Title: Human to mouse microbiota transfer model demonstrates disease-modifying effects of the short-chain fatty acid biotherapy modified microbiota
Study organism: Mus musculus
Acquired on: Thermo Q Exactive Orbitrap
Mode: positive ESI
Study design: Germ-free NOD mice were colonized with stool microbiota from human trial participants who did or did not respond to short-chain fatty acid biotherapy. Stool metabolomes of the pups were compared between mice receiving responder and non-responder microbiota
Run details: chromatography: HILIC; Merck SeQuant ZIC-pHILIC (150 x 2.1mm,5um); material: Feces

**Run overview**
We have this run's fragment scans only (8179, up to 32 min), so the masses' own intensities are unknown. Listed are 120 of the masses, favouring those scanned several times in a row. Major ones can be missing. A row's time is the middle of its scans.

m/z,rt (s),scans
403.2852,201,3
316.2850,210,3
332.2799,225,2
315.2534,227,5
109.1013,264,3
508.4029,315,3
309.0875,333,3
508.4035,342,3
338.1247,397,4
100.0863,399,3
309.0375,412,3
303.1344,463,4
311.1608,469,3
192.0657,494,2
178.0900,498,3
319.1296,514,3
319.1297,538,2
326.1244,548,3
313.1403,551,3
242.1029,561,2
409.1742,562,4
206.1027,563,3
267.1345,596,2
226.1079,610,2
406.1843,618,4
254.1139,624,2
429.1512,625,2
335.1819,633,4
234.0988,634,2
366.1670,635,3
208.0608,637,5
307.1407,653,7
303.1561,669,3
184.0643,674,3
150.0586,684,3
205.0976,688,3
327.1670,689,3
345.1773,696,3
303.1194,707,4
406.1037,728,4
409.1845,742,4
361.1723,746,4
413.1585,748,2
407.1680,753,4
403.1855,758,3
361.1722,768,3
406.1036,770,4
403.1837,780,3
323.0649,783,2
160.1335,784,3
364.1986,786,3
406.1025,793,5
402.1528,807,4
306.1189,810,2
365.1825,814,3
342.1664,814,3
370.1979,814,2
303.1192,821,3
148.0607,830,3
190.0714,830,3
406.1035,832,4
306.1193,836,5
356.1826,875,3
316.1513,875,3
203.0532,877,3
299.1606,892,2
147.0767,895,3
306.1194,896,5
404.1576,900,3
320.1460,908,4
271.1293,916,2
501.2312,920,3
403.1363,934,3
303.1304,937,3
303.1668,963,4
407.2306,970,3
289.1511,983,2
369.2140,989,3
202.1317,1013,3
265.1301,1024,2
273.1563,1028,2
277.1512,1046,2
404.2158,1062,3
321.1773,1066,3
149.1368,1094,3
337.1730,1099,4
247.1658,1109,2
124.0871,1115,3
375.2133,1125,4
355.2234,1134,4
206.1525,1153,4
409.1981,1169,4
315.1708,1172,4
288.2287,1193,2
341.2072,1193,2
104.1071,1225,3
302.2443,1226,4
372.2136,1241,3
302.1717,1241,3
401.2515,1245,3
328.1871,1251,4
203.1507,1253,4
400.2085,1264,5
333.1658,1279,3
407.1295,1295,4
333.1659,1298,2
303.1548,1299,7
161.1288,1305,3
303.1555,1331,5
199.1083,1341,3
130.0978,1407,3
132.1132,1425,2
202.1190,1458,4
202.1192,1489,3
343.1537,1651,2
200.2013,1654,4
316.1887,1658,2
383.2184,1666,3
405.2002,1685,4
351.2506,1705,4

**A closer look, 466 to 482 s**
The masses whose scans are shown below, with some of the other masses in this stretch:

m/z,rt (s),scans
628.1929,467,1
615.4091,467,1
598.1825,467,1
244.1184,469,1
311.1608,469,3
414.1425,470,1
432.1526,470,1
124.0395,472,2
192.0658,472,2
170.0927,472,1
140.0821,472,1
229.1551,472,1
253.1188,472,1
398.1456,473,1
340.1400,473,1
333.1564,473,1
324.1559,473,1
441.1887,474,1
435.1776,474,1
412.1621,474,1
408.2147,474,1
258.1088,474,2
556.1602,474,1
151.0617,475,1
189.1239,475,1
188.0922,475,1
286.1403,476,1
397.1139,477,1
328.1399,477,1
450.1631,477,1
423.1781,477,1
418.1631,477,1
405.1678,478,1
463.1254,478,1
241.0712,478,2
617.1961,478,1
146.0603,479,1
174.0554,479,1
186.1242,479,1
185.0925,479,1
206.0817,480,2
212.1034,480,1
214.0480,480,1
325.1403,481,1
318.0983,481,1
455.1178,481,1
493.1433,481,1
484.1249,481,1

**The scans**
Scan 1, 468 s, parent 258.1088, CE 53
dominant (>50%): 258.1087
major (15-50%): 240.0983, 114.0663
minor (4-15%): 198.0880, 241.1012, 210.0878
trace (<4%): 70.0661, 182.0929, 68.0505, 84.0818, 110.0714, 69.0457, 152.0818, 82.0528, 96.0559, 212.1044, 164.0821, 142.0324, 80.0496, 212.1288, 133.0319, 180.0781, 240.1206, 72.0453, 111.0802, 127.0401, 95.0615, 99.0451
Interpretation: Best ion formula, uncertain: C10H16N3O5+. Confidence 0.76.

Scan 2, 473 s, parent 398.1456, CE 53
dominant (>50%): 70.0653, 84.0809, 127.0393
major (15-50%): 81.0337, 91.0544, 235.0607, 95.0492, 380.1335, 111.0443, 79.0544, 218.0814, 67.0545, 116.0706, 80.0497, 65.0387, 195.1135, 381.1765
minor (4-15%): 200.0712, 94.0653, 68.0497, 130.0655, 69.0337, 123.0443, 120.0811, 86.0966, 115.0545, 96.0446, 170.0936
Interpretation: Precursor ion composition C18H24NO9+; no structure assigned.

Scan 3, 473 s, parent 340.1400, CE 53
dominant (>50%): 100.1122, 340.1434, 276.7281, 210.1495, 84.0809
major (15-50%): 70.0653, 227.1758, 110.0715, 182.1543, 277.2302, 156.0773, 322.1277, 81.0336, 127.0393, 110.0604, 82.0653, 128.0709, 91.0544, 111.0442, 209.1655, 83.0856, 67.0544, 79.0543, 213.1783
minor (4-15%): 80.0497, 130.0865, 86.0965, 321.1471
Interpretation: Fragments with one fitting formula: 156.0773 C6H10N3O2+, 110.0715 C5H8N3+, 100.1122 C6H14N+, 84.0809 C5H10N+, 70.0653 C4H8N+. Possible markers: 110.0715 (histidine immonium), 84.0809 (lysine or pipecolate immonium), 70.0653 (proline immonium). The spectrum may be mixed.

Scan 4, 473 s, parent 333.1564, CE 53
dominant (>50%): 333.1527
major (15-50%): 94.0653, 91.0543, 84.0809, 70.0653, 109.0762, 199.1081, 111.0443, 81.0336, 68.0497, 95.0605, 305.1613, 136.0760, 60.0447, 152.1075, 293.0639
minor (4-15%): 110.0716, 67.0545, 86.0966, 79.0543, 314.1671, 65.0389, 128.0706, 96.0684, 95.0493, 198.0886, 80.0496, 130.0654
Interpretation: Neutral losses: CO to 305.1613. Fragments with one fitting formula: 109.0762 C6H9N2+, 94.0653 C6H8N+, 91.0543 C7H7+, 84.0809 C5H10N+, 70.0653 C4H8N+. Possible markers: 91.0543 (benzyl or tropylium), 84.0809 (lysine or pipecolate immonium), 70.0653 (proline immonium). Tentative formulas, best first: C16H21N4O4+ 0.62. The first would be C16H20N4O4 as [M+H]+. The spectrum may be mixed.

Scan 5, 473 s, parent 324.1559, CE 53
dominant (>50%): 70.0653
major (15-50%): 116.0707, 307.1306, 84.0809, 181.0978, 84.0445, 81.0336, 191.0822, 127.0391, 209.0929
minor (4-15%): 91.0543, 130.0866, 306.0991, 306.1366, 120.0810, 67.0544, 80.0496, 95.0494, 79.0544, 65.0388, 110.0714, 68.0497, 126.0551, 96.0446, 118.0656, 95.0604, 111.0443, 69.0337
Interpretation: Fragments with one fitting formula: 116.0707 C5H10NO2+, 84.0809 C5H10N+, 84.0445 C4H6NO+, 81.0336 C5H5O+, 70.0653 C4H8N+. Possible markers: 84.0809 (lysine or pipecolate immonium), 84.0445 (glutamate or glutamine fragment), 70.0653 (proline immonium). The spectrum may be mixed.

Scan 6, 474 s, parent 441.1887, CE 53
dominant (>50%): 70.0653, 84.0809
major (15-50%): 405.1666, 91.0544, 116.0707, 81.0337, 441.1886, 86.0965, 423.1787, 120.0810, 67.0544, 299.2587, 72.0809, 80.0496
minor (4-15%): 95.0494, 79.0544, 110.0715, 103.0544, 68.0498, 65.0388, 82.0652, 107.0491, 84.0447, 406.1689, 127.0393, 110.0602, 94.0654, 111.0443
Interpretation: Fragments with one fitting formula: 116.0707 C5H10NO2+, 91.0544 C7H7+, 84.0809 C5H10N+, 81.0337 C5H5O+, 70.0653 C4H8N+. Possible markers: 91.0544 (benzyl or tropylium), 84.0809 (lysine or pipecolate immonium), 70.0653 (proline immonium). Tentative formulas, best first: C21H25N6O5+ 0.68; C20H29N2O9+ 0.14; C21H33N2O4S2+ 0.10. The first would be C21H24N6O5 as [M+H]+. The spectrum may be mixed.

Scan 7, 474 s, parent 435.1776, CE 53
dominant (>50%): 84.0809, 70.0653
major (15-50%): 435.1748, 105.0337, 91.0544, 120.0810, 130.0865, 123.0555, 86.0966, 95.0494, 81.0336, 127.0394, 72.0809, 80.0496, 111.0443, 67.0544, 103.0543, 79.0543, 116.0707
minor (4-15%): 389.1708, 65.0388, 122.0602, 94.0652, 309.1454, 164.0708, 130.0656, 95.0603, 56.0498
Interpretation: Fragments with one fitting formula: 130.0865 C6H12NO2+, 120.0810 C8H10N+, 91.0544 C7H7+, 84.0809 C5H10N+, 70.0653 C4H8N+. Possible markers: 120.0810 (phenylalanine immonium), 91.0544 (benzyl or tropylium), 84.0809 (lysine or pipecolate immonium). The spectrum may be mixed.

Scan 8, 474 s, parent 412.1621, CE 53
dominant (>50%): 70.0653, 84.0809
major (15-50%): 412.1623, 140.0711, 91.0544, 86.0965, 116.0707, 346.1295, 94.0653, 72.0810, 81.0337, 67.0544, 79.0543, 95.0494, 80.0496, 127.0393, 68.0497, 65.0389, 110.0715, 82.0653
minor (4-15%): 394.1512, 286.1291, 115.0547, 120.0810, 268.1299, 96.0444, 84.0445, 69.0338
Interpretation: Fragments with one fitting formula: 140.0711 C7H10NO2+, 91.0544 C7H7+, 86.0965 C5H12N+, 84.0809 C5H10N+, 70.0653 C4H8N+. Possible markers: 91.0544 (benzyl or tropylium), 84.0809 (lysine or pipecolate immonium), 70.0653 (proline immonium). Tentative formulas, best first: C20H22N5O5+ 0.63; C19H26NO9+ 0.37. The first would be C20H21N5O5 as [M+H]+. The spectrum may be mixed.

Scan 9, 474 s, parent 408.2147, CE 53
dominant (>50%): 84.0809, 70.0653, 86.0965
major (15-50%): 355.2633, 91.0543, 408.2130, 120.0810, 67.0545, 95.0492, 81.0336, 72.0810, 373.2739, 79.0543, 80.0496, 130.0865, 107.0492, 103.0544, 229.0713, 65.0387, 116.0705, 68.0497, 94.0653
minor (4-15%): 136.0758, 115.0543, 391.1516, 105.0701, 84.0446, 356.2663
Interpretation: Fragments with one fitting formula: 120.0810 C8H10N+, 91.0543 C7H7+, 86.0965 C5H12N+, 84.0809 C5H10N+, 70.0653 C4H8N+. Possible markers: 120.0810 (phenylalanine immonium), 91.0543 (benzyl or tropylium), 86.0965 (leucine or isoleucine immonium). Tentative formulas, best first: C18H35NO7P+ 0.11. The spectrum may be mixed.

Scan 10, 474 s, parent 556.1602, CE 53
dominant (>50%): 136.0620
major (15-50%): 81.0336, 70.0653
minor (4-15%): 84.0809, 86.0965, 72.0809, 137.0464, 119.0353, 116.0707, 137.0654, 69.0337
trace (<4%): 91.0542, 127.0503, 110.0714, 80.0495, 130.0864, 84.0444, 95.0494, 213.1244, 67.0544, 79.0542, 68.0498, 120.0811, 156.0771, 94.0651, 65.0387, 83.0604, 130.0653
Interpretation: Fragments with one fitting formula: 136.0620 C5H6N5+, 86.0965 C5H12N+, 84.0809 C5H10N+, 81.0336 C5H5O+, 70.0653 C4H8N+. Possible markers: 136.0620 (protonated adenine), 70.0653 (proline immonium).

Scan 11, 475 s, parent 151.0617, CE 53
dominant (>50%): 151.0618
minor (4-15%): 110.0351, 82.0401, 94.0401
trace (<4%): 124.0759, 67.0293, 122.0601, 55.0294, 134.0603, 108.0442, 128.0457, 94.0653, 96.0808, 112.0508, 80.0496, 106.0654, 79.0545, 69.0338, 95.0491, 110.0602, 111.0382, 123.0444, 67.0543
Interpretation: The ion is C6H7N4O+. Confidence 1.00.

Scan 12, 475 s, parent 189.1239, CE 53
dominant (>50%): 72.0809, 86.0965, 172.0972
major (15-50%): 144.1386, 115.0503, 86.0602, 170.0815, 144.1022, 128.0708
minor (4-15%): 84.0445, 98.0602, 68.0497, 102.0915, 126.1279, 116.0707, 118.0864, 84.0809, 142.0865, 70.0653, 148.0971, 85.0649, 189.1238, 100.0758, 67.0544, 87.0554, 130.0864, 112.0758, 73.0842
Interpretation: The ion is C8H17N2O3+. Confidence 0.98.

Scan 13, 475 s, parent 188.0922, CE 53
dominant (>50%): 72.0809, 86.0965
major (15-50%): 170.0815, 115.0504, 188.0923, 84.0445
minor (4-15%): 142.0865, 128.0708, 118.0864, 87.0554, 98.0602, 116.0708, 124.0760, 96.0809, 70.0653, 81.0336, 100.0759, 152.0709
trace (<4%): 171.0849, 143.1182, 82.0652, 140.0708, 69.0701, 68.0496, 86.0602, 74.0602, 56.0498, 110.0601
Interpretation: The ion is C8H14NO4+. Confidence 0.98. Class: Carboxylic acids and derivatives.

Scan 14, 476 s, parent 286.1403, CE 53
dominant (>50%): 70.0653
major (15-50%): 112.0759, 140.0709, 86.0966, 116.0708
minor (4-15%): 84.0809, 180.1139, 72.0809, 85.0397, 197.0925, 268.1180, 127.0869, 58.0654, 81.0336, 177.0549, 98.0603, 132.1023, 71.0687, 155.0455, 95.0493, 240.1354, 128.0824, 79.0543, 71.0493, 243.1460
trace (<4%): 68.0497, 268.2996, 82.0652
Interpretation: Ion C12H20N3O5+, likely [M+H]+ of C12H19N3O5; structure open. Confidence 0.94.

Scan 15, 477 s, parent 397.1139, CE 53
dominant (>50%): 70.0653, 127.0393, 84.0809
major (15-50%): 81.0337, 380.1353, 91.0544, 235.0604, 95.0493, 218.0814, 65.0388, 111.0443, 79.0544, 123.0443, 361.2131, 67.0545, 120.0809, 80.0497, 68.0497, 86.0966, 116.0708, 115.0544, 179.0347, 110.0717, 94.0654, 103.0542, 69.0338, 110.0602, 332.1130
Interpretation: Neutral losses: C6H10O5 to 235.0604. Fragments with one fitting formula: 127.0393 C6H7O3+, 91.0544 C7H7+, 84.0809 C5H10N+, 81.0337 C5H5O+, 70.0653 C4H8N+. Possible markers: 91.0544 (benzyl or tropylium), 84.0809 (lysine or pipecolate immonium), 70.0653 (proline immonium). The spectrum may be mixed.

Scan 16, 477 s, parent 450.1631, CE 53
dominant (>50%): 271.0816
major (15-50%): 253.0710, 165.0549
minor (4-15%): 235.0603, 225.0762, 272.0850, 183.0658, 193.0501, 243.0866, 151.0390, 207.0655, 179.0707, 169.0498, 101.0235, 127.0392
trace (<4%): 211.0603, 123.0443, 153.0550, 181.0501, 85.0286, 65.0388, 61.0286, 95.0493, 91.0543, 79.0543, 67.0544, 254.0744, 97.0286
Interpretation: Formula only (level 4): C18H24O12, [M+NH4]+.

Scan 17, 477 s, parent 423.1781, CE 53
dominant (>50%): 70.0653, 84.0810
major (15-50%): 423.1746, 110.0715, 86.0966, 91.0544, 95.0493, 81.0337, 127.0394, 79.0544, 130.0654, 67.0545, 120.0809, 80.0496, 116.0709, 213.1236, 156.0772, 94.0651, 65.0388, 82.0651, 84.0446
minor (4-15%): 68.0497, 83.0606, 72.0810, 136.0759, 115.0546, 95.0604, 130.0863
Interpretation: Fragments with one fitting formula: 110.0715 C5H8N3+, 91.0544 C7H7+, 86.0966 C5H12N+, 84.0810 C5H10N+, 70.0653 C4H8N+. Possible markers: 110.0715 (histidine immonium), 91.0544 (benzyl or tropylium), 86.0966 (leucine or isoleucine immonium). Tentative formulas, best first: C21H23N6O4+ 0.54. The first would be C21H22N6O4 as [M+H]+. The spectrum may be mixed.

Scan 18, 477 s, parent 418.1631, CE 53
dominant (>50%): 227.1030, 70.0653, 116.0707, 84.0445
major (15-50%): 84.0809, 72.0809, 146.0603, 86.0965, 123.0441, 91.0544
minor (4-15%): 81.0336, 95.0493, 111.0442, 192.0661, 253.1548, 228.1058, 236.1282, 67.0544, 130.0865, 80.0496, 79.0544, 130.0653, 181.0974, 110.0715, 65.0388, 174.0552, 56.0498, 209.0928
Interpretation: Fragments with one fitting formula: 116.0707 C5H10NO2+, 84.0809 C5H10N+, 84.0445 C4H6NO+, 72.0809 C4H10N+, 70.0653 C4H8N+. Possible markers: 84.0809 (lysine or pipecolate immonium), 84.0445 (glutamate or glutamine fragment), 70.0653 (proline immonium).

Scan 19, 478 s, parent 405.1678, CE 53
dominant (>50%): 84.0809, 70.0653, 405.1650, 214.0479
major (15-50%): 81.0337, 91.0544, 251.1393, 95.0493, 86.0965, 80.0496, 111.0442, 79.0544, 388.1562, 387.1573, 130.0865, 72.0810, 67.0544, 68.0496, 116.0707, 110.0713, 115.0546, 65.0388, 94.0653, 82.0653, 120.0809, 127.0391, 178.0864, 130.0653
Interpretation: Fragments with one fitting formula: 95.0493 C6H7O+, 91.0544 C7H7+, 84.0809 C5H10N+, 81.0337 C5H5O+, 70.0653 C4H8N+. Possible markers: 91.0544 (benzyl or tropylium), 84.0809 (lysine or pipecolate immonium), 70.0653 (proline immonium). The spectrum may be mixed.

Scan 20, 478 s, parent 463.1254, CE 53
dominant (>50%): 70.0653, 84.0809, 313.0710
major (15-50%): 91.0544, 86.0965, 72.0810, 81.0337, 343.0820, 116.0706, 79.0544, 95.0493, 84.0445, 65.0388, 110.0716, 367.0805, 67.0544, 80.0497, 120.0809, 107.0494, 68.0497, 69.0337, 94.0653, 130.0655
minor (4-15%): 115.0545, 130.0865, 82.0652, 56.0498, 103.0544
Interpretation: Fragments with one fitting formula: 91.0544 C7H7+, 86.0965 C5H12N+, 84.0809 C5H10N+, 72.0810 C4H10N+, 70.0653 C4H8N+. Possible markers: 91.0544 (benzyl or tropylium), 86.0965 (leucine or isoleucine immonium), 84.0809 (lysine or pipecolate immonium). Tentative formulas, best first: C23H19N4O7+ 0.55. The first would be C23H18N4O7 as [M+H]+. The spectrum may be mixed.

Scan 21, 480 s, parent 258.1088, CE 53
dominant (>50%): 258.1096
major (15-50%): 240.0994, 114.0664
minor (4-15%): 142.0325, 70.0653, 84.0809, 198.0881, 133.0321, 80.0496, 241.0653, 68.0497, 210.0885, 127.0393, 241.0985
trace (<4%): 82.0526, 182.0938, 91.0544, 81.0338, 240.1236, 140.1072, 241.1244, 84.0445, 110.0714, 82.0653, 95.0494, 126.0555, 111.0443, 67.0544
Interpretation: Neutral losses: C2H4O2 to 198.0881. Best ion formula, uncertain: C10H16N3O5+. Confidence 0.76.

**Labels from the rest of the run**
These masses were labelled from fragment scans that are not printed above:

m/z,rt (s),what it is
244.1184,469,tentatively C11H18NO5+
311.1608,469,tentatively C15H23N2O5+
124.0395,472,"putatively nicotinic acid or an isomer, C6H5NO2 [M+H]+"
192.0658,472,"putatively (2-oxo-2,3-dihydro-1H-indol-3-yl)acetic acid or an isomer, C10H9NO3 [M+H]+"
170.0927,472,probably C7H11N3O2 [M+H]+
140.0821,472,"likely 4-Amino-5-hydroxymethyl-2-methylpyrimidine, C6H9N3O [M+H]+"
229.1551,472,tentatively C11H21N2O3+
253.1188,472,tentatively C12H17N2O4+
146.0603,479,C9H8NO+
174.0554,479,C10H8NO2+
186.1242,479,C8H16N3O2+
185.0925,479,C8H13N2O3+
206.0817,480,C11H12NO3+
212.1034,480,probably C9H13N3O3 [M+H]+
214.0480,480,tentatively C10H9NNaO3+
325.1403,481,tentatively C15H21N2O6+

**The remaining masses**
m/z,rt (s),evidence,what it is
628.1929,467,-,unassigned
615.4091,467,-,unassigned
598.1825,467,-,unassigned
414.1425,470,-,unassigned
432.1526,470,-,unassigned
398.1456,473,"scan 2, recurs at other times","C18H24NO9+ (perhaps background, or a peak's tail)"
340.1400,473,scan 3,unassigned
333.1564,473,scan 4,unassigned
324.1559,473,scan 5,unassigned
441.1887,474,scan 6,unassigned
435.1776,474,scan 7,unassigned
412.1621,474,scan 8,unassigned
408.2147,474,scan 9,unassigned
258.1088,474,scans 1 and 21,tentatively C10H16N3O5+
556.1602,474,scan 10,unassigned
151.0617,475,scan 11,C6H7N4O+
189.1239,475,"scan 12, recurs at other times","C8H17N2O3+ (perhaps background, or a peak's tail)"
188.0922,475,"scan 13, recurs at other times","C8H14NO4+ (perhaps background, or a peak's tail)"
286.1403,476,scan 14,probably C12H19N3O5 [M+H]+
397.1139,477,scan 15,unassigned
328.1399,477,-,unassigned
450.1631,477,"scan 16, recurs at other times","probably C18H24O12 [M+NH4]+ (perhaps background, or a peak's tail)"
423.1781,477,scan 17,unassigned
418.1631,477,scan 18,unassigned
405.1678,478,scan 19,unassigned
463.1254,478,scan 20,unassigned
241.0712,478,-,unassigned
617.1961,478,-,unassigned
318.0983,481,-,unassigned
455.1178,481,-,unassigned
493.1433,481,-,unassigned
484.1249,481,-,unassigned